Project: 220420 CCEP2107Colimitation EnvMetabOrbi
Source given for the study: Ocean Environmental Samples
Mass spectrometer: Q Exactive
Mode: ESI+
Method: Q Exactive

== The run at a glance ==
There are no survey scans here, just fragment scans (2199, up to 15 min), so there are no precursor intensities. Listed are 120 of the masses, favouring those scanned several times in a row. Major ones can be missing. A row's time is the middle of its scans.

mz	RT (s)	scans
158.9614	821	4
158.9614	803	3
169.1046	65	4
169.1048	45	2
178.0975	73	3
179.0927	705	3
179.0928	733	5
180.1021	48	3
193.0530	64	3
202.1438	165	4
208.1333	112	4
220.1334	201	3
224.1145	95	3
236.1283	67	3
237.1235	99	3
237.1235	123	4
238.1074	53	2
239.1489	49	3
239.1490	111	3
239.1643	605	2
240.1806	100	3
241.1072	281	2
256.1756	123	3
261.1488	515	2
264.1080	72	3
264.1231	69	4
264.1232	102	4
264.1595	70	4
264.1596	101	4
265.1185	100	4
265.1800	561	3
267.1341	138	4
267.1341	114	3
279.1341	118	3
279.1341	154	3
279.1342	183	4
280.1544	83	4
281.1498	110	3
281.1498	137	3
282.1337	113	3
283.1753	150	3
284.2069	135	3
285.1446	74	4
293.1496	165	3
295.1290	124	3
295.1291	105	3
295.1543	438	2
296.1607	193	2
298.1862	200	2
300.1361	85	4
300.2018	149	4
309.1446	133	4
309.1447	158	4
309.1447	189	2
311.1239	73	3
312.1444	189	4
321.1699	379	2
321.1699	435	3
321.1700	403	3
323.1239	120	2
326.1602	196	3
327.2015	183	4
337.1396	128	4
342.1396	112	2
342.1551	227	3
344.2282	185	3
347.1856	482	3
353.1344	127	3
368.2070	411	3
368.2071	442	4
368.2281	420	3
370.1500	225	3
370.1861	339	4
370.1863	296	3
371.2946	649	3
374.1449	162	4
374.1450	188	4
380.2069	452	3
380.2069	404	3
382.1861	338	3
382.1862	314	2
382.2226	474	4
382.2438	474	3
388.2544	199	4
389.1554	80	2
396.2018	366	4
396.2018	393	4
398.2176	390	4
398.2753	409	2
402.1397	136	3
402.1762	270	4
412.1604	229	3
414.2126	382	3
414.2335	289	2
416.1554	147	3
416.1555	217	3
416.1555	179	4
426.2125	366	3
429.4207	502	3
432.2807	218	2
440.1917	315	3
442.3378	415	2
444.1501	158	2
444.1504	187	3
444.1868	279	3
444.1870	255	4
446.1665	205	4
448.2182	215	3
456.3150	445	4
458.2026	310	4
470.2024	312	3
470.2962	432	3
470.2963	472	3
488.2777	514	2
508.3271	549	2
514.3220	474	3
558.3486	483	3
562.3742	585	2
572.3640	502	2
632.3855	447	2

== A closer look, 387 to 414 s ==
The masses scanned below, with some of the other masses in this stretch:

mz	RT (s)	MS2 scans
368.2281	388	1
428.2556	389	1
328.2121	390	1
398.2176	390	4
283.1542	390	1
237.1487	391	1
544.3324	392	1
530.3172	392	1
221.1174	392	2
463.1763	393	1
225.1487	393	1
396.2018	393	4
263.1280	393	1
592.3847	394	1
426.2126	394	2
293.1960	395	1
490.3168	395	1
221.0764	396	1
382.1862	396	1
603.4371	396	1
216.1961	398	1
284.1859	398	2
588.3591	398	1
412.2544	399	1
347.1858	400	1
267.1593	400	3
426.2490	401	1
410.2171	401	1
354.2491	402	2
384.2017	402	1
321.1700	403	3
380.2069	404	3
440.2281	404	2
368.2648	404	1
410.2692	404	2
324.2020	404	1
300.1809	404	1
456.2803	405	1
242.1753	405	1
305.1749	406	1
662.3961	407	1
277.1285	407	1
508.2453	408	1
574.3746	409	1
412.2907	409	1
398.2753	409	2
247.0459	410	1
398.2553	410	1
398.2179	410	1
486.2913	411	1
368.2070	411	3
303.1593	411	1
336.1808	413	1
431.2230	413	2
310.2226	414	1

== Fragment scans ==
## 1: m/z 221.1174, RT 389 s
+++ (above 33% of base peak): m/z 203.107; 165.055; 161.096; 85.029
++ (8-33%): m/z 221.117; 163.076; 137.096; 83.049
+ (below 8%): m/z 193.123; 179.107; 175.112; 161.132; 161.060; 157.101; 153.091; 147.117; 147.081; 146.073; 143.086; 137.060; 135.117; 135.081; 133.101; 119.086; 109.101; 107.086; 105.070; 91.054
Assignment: The ion is C13H17O3+. (p = 1.00).
Fragment ions: 221.117 C13H17O3+ precursor | 203.107 C13H15O2+ | 165.055 C9H9O3+ | 163.076 C10H11O2+ | 161.096 C11H13O+ | 161.060 C10H9O2+ | 153.091 C9H13O2+ | 137.096 C9H13O+ | 133.101 C10H13+ | 85.029 C4H5O2+ | 83.049 C5H7O+

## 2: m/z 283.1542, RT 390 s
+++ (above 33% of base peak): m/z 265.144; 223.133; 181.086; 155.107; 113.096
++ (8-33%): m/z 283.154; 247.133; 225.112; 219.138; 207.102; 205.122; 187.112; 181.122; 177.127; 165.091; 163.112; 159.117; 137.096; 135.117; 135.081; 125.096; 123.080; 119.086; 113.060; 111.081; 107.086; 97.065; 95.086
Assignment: The ion is C15H23O5+. (p = 1.00).
Fragment ions: 283.154 C15H23O5+ precursor | 265.144 C15H21O4+ | 247.133 C15H19O3+ | 225.112 C12H17O4+ | 223.133 C13H19O3+ | 219.138 C14H19O2+ | 207.102 C12H15O3+ | 205.122 C13H17O2+ | 187.112 C13H15O+ | 181.122 C11H17O2+ | 181.086 C10H13O3+ | 177.127 C12H17O+ | 165.091 C10H13O2+ | 163.112 C11H15O+ | 159.117 C12H15+ | 155.107 C9H15O2+ | 137.096 C9H13O+ | 135.117 C10H15+ | 135.081 C9H11O+ | 125.096 C8H13O+ | 123.080 C8H11O+ | 119.086 C9H11+ | 113.096 C7H13O+ | 113.060 C6H9O2+ | 111.081 C7H11O+ | 107.086 C8H11+ | 97.065 C6H9O+ | 95.086 C7H11+

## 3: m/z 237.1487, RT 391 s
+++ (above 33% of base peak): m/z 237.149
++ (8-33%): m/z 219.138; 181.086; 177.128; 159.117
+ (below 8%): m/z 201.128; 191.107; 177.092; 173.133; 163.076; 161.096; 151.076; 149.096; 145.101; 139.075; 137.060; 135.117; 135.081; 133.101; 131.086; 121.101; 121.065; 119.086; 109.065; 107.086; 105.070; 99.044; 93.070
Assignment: Ion C14H21O3+, likely [M+H]+ of C14H20O3; structure open. (p = 0.90).
Fragment ions: 237.149 C14H21O3+ precursor | 219.138 C14H19O2+ | 201.128 C14H17O+ | 191.107 C12H15O2+ | 181.086 C10H13O3+ | 177.128 C12H17O+ | 177.092 C11H13O2+ | 173.133 C13H17+ | 163.076 C10H11O2+ | 161.096 C11H13O+ | 159.117 C12H15+ | 151.076 C9H11O2+ | 149.096 C10H13O+ | 145.101 C11H13+ | 139.075 C8H11O2+ | 137.060 C8H9O2+ | 135.117 C10H15+ | 135.081 C9H11O+ | 133.101 C10H13+ | 131.086 C10H11+ | 121.101 C9H13+ | 121.065 C8H9O+ | 119.086 C9H11+ | 109.065 C7H9O+ | 107.086 C8H11+ | 105.070 C8H9+ | 99.044 C5H7O2+ | 93.070 C7H9+

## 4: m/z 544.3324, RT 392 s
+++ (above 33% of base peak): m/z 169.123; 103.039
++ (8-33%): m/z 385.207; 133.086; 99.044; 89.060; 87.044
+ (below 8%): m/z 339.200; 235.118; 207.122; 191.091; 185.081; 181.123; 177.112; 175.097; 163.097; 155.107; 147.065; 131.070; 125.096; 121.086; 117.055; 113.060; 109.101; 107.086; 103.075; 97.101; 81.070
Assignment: Ion C24H50NO12+, likely [M+NH4]+ of C24H46O12; structure open. (p = 0.99). Likely class: Carboxylic acids and derivatives.
Fragment ions: 385.207 C16H33O10+ | 177.112 C8H17O4+ | 169.123 C10H17O2+ | 147.065 C6H11O4+ | 133.086 C6H13O3+ | 131.070 C6H11O3+ | 125.096 C8H13O+ | 117.055 C5H9O3+ | 103.039 C4H7O3+ | 99.044 C5H7O2+ | 89.060 C4H9O2+ | 87.044 C4H7O2+

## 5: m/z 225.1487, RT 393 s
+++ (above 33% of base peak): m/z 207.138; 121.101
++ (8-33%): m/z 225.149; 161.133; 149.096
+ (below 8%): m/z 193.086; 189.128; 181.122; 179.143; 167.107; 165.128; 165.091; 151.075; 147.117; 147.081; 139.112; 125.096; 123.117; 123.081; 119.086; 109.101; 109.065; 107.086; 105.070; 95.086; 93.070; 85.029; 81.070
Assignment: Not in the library, but it fragments like 2-Methyl-3-methoxy-4-phenylbutyric acid (COC(Cc1ccccc1)C(C)C(=O)O) offset by +16.0313 = +CH4. (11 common, 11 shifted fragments) Ion C13H21O3+, neutral C13H20O3. The scaffold is a hypothesis.
Fragment ions: 225.149 C13H21O3+ precursor | 207.138 C13H19O2+ | 189.128 C13H17O+ | 181.122 C11H17O2+ | 179.143 C12H19O+ | 167.107 C10H15O2+ | 165.128 C11H17O+ | 165.091 C10H13O2+ | 161.133 C12H17+ | 149.096 C10H13O+ | 147.117 C11H15+ | 147.081 C10H11O+ | 123.117 C9H15+ | 123.081 C8H11O+ | 121.101 C9H13+ | 119.086 C9H11+ | 109.101 C8H13+ | 107.086 C8H11+ | 105.070 C8H9+ | 95.086 C7H11+ | 93.070 C7H9+ | 81.070 C6H9+

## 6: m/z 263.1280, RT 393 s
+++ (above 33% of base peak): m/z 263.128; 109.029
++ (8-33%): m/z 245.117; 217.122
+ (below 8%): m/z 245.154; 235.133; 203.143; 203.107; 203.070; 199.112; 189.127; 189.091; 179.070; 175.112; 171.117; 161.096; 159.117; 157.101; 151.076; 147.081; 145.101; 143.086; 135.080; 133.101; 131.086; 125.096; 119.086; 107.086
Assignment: The ion is C15H19O4+. (p = 1.00).
Fragment ions: 263.128 C15H19O4+ precursor | 245.117 C15H17O3+ | 217.122 C14H17O2+ | 203.107 C13H15O2+ | 179.070 C10H11O3+ | 175.112 C12H15O+ | 161.096 C11H13O+ | 157.101 C12H13+ | 145.101 C11H13+ | 125.096 C8H13O+ | 109.029 C6H5O2+

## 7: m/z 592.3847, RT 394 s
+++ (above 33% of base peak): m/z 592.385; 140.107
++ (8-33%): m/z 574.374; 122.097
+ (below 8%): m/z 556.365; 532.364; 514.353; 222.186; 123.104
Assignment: The ion is C33H54NO8+. (p = 0.91).
Fragment ions: 592.385 C33H54NO8+ precursor | 574.374 C33H52NO7+ | 532.364 C31H50NO6+ | 140.107 C8H14NO+ | 122.097 C8H12N+

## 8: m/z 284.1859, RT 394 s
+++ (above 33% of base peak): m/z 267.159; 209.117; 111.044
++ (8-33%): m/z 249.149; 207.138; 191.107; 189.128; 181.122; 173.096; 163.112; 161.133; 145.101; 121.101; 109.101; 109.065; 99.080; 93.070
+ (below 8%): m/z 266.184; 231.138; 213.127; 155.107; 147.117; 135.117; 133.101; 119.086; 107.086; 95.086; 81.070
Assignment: Ion C15H26NO4+, likely [M+NH4]+ of C15H22O4; structure open. (p = 1.00).
Fragment ions: 267.159 C15H23O4+ | 249.149 C15H21O3+ | 231.138 C15H19O2+ | 213.127 C15H17O+ | 209.117 C12H17O3+ | 207.138 C13H19O2+ | 191.107 C12H15O2+ | 189.128 C13H17O+ | 181.122 C11H17O2+ | 173.096 C12H13O+ | 163.112 C11H15O+ | 161.133 C12H17+ | 155.107 C9H15O2+ | 147.117 C11H15+ | 145.101 C11H13+ | 135.117 C10H15+ | 133.101 C10H13+ | 121.101 C9H13+ | 119.086 C9H11+ | 111.044 C6H7O2+ | 109.101 C8H13+ | 109.065 C7H9O+ | 107.086 C8H11+ | 99.080 C6H11O+ | 95.086 C7H11+ | 93.070 C7H9+ | 81.070 C6H9+

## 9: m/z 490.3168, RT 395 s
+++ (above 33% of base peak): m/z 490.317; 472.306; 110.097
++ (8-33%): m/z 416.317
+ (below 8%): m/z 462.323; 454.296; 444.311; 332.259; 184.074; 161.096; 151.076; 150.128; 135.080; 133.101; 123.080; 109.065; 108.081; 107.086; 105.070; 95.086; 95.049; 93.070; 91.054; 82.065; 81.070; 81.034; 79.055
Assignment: The ion is C28H44NO6+. (p = 1.00).
Fragment ions: 490.317 C28H44NO6+ precursor | 472.306 C28H42NO5+ | 416.317 C26H42NO3+ | 110.097 C7H12N+ | 93.070 C7H9+

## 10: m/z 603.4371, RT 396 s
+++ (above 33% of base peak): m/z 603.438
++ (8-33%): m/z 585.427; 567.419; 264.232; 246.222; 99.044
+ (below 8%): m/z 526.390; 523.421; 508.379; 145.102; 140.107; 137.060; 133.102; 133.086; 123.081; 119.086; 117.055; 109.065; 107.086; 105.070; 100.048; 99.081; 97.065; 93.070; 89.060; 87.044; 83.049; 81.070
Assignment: Ion C35H59N2O6+, likely [M+H]+ of C35H58N2O6; structure open. (p = 0.73).
Fragment ions: 603.438 C35H59N2O6+ precursor | 585.427 C35H57N2O5+ | 526.390 C33H52NO4+ | 508.379 C33H50NO3+ | 264.232 C17H30NO+ | 246.222 C17H28N+ | 145.102 C11H13+ | 140.107 C8H14NO+ | 137.060 C8H9O2+ | 133.102 C10H13+ | 123.081 C8H11O+ | 119.086 C9H11+ | 117.055 C5H9O3+ | 109.065 C7H9O+ | 107.086 C8H11+ | 105.070 C8H9+ | 99.081 C6H11O+ | 99.044 C5H7O2+ | 97.065 C6H9O+ | 93.070 C7H9+ | 87.044 C4H7O2+ | 83.049 C5H7O+ | 81.070 C6H9+

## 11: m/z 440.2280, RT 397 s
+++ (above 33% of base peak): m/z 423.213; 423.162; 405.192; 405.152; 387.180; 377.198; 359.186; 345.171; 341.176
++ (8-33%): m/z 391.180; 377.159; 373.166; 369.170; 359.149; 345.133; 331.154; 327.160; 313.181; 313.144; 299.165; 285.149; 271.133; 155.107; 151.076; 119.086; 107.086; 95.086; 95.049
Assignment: Ion C22H34NO8+, likely [M+NH4]+ of C22H30O8; structure open. (p = 0.97).
Fragment ions: 405.192 C22H29O7+ | 387.180 C22H27O6+ | 377.159 C20H25O7+ | 369.170 C22H25O5+ | 359.186 C21H27O5+ | 359.149 C20H23O6+ | 345.171 C20H25O5+ | 345.133 C19H21O6+ | 341.176 C21H25O4+ | 331.154 C19H23O5+ | 327.160 C20H23O4+ | 313.181 C20H25O3+ | 313.144 C19H21O4+ | 299.165 C19H23O3+ | 155.107 C9H15O2+ | 151.076 C9H11O2+ | 119.086 C9H11+ | 107.086 C8H11+ | 95.086 C7H11+ | 95.049 C6H7O+

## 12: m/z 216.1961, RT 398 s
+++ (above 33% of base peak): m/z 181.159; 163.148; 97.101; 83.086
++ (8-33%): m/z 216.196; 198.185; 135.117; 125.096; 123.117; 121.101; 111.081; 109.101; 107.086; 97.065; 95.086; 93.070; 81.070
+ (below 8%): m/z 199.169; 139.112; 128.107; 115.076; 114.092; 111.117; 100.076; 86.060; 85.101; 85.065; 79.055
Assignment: The ion is C12H26NO2+. (p = 1.00).
Fragment ions: 216.196 C12H26NO2+ precursor | 199.169 C12H23O2+ | 198.185 C12H24NO+ | 181.159 C12H21O+ | 163.148 C12H19+ | 139.112 C9H15O+ | 135.117 C10H15+ | 123.117 C9H15+ | 121.101 C9H13+ | 115.076 C6H11O2+ | 114.092 C6H12NO+ | 111.081 C7H11O+ | 109.101 C8H13+ | 107.086 C8H11+ | 100.076 C5H10NO+ | 97.101 C7H13+ | 97.065 C6H9O+ | 95.086 C7H11+ | 93.070 C7H9+ | 85.065 C5H9O+ | 83.086 C6H11+ | 81.070 C6H9+ | 79.055 C6H7+

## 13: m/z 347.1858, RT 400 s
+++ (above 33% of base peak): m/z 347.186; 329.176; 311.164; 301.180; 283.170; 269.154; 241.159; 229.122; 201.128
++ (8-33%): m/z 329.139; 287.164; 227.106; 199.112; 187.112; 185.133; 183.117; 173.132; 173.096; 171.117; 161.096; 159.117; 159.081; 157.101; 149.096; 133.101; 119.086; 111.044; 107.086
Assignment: The ion is C20H27O5+. (p = 1.00).
Fragment ions: 347.186 C20H27O5+ precursor | 329.176 C20H25O4+ | 311.164 C20H23O3+ | 301.180 C19H25O3+ | 287.164 C18H23O3+ | 283.170 C19H23O2+ | 269.154 C18H21O2+ | 241.159 C17H21O+ | 229.122 C15H17O2+ | 227.106 C15H15O2+ | 201.128 C14H17O+ | 199.112 C14H15O+ | 187.112 C13H15O+ | 185.133 C14H17+ | 183.117 C14H15+ | 173.132 C13H17+ | 173.096 C12H13O+ | 171.117 C13H15+ | 161.096 C11H13O+ | 159.117 C12H15+ | 159.081 C11H11O+ | 157.101 C12H13+ | 149.096 C10H13O+ | 133.101 C10H13+ | 119.086 C9H11+ | 111.044 C6H7O2+ | 107.086 C8H11+

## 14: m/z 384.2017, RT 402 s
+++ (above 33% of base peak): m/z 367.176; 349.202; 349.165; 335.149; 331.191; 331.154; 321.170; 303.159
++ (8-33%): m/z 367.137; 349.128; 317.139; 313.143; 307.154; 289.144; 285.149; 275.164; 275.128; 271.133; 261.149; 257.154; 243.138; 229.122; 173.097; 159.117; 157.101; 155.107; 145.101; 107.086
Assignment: Ion C19H30NO7+, likely [M+NH4]+ of C19H26O7; structure open. (p = 0.98).
Fragment ions: 367.176 C19H27O7+ | 349.165 C19H25O6+ | 335.149 C18H23O6+ | 331.154 C19H23O5+ | 321.170 C18H25O5+ | 317.139 C18H21O5+ | 313.143 C19H21O4+ | 307.154 C17H23O5+ | 303.159 C18H23O4+ | 289.144 C17H21O4+ | 285.149 C18H21O3+ | 275.164 C17H23O3+ | 275.128 C16H19O4+ | 271.133 C17H19O3+ | 261.149 C16H21O3+ | 257.154 C17H21O2+ | 243.138 C16H19O2+ | 173.097 C12H13O+ | 159.117 C12H15+ | 157.101 C12H13+ | 155.107 C9H15O2+ | 145.101 C11H13+ | 107.086 C8H11+

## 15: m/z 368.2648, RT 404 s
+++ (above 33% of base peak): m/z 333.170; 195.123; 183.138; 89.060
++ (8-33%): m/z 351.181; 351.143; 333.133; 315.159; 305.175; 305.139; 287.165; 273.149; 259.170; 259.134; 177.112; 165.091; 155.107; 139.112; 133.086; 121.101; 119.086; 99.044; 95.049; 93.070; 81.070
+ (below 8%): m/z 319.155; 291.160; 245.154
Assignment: Ion C17H38NO7+, likely [M+NH4]+ of C17H34O7; structure open. (p = 0.99).
Fragment ions: 195.123 C8H19O5+ | 183.138 C11H19O2+ | 177.112 C8H17O4+ | 165.091 C10H13O2+ | 155.107 C9H15O2+ | 139.112 C9H15O+ | 133.086 C6H13O3+ | 121.101 C9H13+ | 119.086 C9H11+ | 99.044 C5H7O2+ | 95.049 C6H7O+ | 93.070 C7H9+ | 89.060 C4H9O2+ | 81.070 C6H9+

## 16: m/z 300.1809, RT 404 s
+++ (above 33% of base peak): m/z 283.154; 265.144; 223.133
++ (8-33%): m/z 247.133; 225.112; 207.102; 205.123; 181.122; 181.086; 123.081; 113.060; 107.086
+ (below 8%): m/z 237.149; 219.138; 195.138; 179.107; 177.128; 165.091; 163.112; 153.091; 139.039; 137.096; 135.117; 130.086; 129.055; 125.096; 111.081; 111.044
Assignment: Ion C15H26NO5+, likely [M+NH4]+ of C15H22O5; structure open. (p = 0.99).
Fragment ions: 283.154 C15H23O5+ | 265.144 C15H21O4+ | 247.133 C15H19O3+ | 237.149 C14H21O3+ | 225.112 C12H17O4+ | 223.133 C13H19O3+ | 219.138 C14H19O2+ | 207.102 C12H15O3+ | 205.123 C13H17O2+ | 181.122 C11H17O2+ | 181.086 C10H13O3+ | 177.128 C12H17O+ | 165.091 C10H13O2+ | 163.112 C11H15O+ | 153.091 C9H13O2+ | 129.055 C6H9O3+ | 125.096 C8H13O+ | 123.081 C8H11O+ | 113.060 C6H9O2+ | 111.081 C7H11O+ | 107.086 C8H11+

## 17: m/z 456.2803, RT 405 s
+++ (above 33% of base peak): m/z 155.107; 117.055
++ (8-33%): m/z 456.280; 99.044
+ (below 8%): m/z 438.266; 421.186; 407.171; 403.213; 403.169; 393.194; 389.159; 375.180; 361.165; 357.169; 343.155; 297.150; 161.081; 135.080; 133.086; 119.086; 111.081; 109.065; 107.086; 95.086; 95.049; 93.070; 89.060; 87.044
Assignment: Ion C20H42NO10+, likely [M+NH4]+ of C20H38O10; structure open. (p = 0.91).
Fragment ions: 456.280 C20H42NO10+ precursor | 161.081 C7H13O4+ | 155.107 C9H15O2+ | 133.086 C6H13O3+ | 117.055 C5H9O3+ | 99.044 C5H7O2+ | 89.060 C4H9O2+

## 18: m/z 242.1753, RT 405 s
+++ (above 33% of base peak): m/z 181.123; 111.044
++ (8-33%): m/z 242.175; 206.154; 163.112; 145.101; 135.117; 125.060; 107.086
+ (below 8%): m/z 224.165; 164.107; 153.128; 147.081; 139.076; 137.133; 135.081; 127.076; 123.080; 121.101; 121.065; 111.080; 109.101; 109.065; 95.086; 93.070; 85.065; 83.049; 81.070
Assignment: The ion is C13H24NO3+. (p = 1.00).
Fragment ions: 242.175 C13H24NO3+ precursor | 224.165 C13H22NO2+ | 206.154 C13H20NO+ | 181.123 C11H17O2+ | 164.107 C10H14NO+ | 163.112 C11H15O+ | 153.128 C10H17O+ | 145.101 C11H13+ | 135.117 C10H15+ | 125.060 C7H9O2+ | 111.044 C6H7O2+ | 107.086 C8H11+ | 95.086 C7H11+

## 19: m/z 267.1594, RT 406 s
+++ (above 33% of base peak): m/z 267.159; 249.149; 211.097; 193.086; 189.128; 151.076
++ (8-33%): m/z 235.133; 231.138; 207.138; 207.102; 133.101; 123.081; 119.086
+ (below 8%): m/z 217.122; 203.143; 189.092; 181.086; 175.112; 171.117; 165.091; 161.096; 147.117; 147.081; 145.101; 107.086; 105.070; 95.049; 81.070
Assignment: The ion is C15H23O4+. (p = 1.00).
Fragment ions: 267.159 C15H23O4+ precursor | 249.149 C15H21O3+ | 235.133 C14H19O3+ | 231.138 C15H19O2+ | 217.122 C14H17O2+ | 211.097 C11H15O4+ | 207.138 C13H19O2+ | 207.102 C12H15O3+ | 203.143 C14H19O+ | 193.086 C11H13O3+ | 189.128 C13H17O+ | 189.092 C12H13O2+ | 181.086 C10H13O3+ | 175.112 C12H15O+ | 171.117 C13H15+ | 165.091 C10H13O2+ | 161.096 C11H13O+ | 151.076 C9H11O2+ | 147.117 C11H15+ | 147.081 C10H11O+ | 145.101 C11H13+ | 133.101 C10H13+ | 123.081 C8H11O+ | 119.086 C9H11+ | 107.086 C8H11+ | 105.070 C8H9+ | 95.049 C6H7O+ | 81.070 C6H9+

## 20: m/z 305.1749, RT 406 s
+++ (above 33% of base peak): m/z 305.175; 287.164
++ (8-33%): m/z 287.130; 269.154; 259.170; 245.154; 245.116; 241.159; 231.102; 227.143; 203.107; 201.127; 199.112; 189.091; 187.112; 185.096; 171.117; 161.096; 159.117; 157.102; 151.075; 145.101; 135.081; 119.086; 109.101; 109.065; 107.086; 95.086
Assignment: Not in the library, but it fragments like parthenolide (C=C1C(=O)OC2C1CCC(C)=CCCC1(C)OC21) offset by +56.0262 = +C3H4O. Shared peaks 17, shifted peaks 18. That gives C18H24O4 ([M+H]+). The link is tentative.
Fragment ions: 305.175 C18H25O4+ precursor | 287.164 C18H23O3+ | 269.154 C18H21O2+ | 259.170 C17H23O2+ | 245.154 C16H21O2+ | 241.159 C17H21O+ | 231.102 C14H15O3+ | 227.143 C16H19O+ | 203.107 C13H15O2+ | 201.127 C14H17O+ | 199.112 C14H15O+ | 189.091 C12H13O2+ | 187.112 C13H15O+ | 185.096 C13H13O+ | 171.117 C13H15+ | 161.096 C11H13O+ | 159.117 C12H15+ | 157.102 C12H13+ | 151.075 C9H11O2+ | 145.101 C11H13+ | 135.081 C9H11O+ | 119.086 C9H11+ | 109.101 C8H13+ | 109.065 C7H9O+ | 107.086 C8H11+ | 95.086 C7H11+

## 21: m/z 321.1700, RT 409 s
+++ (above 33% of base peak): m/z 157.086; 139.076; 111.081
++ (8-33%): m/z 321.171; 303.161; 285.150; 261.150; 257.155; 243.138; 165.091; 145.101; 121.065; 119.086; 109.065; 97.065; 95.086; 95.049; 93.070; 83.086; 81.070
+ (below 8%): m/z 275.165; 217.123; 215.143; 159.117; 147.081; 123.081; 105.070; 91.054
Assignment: The ion is C18H25O5+. (p = 1.00).
Fragment ions: 321.171 C18H25O5+ precursor | 243.138 C16H19O2+ | 217.123 C14H17O2+ | 215.143 C15H19O+ | 165.091 C10H13O2+ | 159.117 C12H15+ | 157.086 C8H13O3+ | 147.081 C10H11O+ | 145.101 C11H13+ | 139.076 C8H11O2+ | 123.081 C8H11O+ | 121.065 C8H9O+ | 119.086 C9H11+ | 111.081 C7H11O+ | 109.065 C7H9O+ | 105.070 C8H9+ | 97.065 C6H9O+ | 95.086 C7H11+ | 95.049 C6H7O+ | 93.070 C7H9+ | 91.054 C7H7+ | 83.086 C6H11+ | 81.070 C6H9+

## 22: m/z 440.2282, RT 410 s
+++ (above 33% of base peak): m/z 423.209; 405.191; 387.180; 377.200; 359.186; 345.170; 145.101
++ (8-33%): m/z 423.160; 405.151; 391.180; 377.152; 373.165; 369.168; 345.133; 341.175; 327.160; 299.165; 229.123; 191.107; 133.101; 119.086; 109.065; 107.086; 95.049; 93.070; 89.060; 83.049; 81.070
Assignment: Ion C22H34NO8+, likely [M+NH4]+ of C22H30O8; structure open. (p = 0.96).
Fragment ions: 405.191 C22H29O7+ | 387.180 C22H27O6+ | 373.165 C21H25O6+ | 359.186 C21H27O5+ | 345.170 C20H25O5+ | 345.133 C19H21O6+ | 341.175 C21H25O4+ | 327.160 C20H23O4+ | 299.165 C19H23O3+ | 229.123 C15H17O2+ | 191.107 C12H15O2+ | 145.101 C11H13+ | 133.101 C10H13+ | 119.086 C9H11+ | 109.065 C7H9O+ | 107.086 C8H11+ | 95.049 C6H7O+ | 93.070 C7H9+ | 89.060 C4H9O2+ | 83.049 C5H7O+ | 81.070 C6H9+

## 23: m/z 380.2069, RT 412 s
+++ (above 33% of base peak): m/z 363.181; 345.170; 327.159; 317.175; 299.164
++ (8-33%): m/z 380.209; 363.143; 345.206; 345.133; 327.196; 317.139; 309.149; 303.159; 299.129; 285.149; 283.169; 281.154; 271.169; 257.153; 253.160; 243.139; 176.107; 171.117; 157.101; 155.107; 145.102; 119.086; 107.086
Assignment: The ion is C20H30NO6+. (p = 1.00).
Fragment ions: 380.209 C20H30NO6+ precursor | 363.181 C20H27O6+ | 345.170 C20H25O5+ | 327.159 C20H23O4+ | 317.175 C19H25O4+ | 317.139 C18H21O5+ | 309.149 C20H21O3+ | 303.159 C18H23O4+ | 299.164 C19H23O3+ | 299.129 C18H19O4+ | 285.149 C18H21O3+ | 283.169 C19H23O2+ | 281.154 C19H21O2+ | 271.169 C18H23O2+ | 257.153 C17H21O2+ | 253.160 C18H21O+ | 243.139 C16H19O2+ | 176.107 C11H14NO+ | 171.117 C13H15+ | 157.101 C12H13+ | 155.107 C9H15O2+ | 145.102 C11H13+ | 119.086 C9H11+ | 107.086 C8H11+

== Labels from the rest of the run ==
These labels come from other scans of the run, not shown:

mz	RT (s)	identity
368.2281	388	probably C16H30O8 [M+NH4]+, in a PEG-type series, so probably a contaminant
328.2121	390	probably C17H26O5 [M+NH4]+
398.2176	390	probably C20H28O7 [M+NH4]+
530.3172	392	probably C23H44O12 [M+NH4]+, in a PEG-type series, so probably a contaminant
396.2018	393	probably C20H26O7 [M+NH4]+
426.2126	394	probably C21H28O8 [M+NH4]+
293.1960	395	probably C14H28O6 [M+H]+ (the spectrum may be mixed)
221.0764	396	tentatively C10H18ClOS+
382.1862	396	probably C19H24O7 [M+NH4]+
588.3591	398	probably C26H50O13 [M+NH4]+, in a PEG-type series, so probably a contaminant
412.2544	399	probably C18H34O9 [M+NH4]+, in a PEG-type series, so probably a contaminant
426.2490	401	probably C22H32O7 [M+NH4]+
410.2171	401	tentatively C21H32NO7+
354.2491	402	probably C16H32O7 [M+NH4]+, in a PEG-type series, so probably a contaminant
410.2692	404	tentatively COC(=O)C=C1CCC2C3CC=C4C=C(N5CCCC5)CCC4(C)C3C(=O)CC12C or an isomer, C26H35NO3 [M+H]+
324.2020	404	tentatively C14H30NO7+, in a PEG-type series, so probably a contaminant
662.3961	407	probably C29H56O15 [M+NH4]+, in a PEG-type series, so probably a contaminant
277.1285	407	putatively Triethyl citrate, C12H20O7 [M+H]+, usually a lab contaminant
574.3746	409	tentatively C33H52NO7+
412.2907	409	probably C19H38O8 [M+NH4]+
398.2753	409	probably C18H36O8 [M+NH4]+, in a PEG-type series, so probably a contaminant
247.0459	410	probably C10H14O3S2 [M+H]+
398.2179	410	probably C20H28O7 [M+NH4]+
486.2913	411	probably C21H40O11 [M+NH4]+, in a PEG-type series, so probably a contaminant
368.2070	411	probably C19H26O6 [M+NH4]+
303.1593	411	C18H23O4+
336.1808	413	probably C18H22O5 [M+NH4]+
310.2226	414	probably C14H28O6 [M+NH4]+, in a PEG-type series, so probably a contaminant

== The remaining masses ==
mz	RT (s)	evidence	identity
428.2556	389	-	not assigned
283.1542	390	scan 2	C15H23O5+
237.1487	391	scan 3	probably C14H20O3 [M+H]+
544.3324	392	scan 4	probably C24H46O12 [M+NH4]+, in a PEG-type series, so probably a contaminant
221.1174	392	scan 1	C13H17O3+
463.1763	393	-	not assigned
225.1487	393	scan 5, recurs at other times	C13H21O3+ (perhaps background, or a peak's tail)
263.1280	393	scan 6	C15H19O4+
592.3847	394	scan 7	C33H54NO8+
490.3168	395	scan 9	C28H44NO6+
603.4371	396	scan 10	probably C35H58N2O6 [M+H]+
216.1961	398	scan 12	C12H26NO2+
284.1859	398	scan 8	probably C15H22O4 [M+NH4]+
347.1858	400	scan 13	C20H27O5+
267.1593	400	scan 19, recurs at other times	C15H23O4+ (perhaps background, or a peak's tail)
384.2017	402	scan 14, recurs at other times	probably C19H26O7 [M+NH4]+ (perhaps background, or a peak's tail)
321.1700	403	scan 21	C18H25O5+
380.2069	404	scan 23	C20H30NO6+
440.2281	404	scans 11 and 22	probably C22H30O8 [M+NH4]+
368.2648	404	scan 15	probably C17H34O7 [M+NH4]+
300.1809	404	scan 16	probably C15H22O5 [M+NH4]+
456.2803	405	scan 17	probably C20H38O10 [M+NH4]+, in a PEG-type series, so probably a contaminant
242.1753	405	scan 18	C13H24NO3+
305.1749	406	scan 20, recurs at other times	probably C18H24O4 [M+H]+ (perhaps background, or a peak's tail)
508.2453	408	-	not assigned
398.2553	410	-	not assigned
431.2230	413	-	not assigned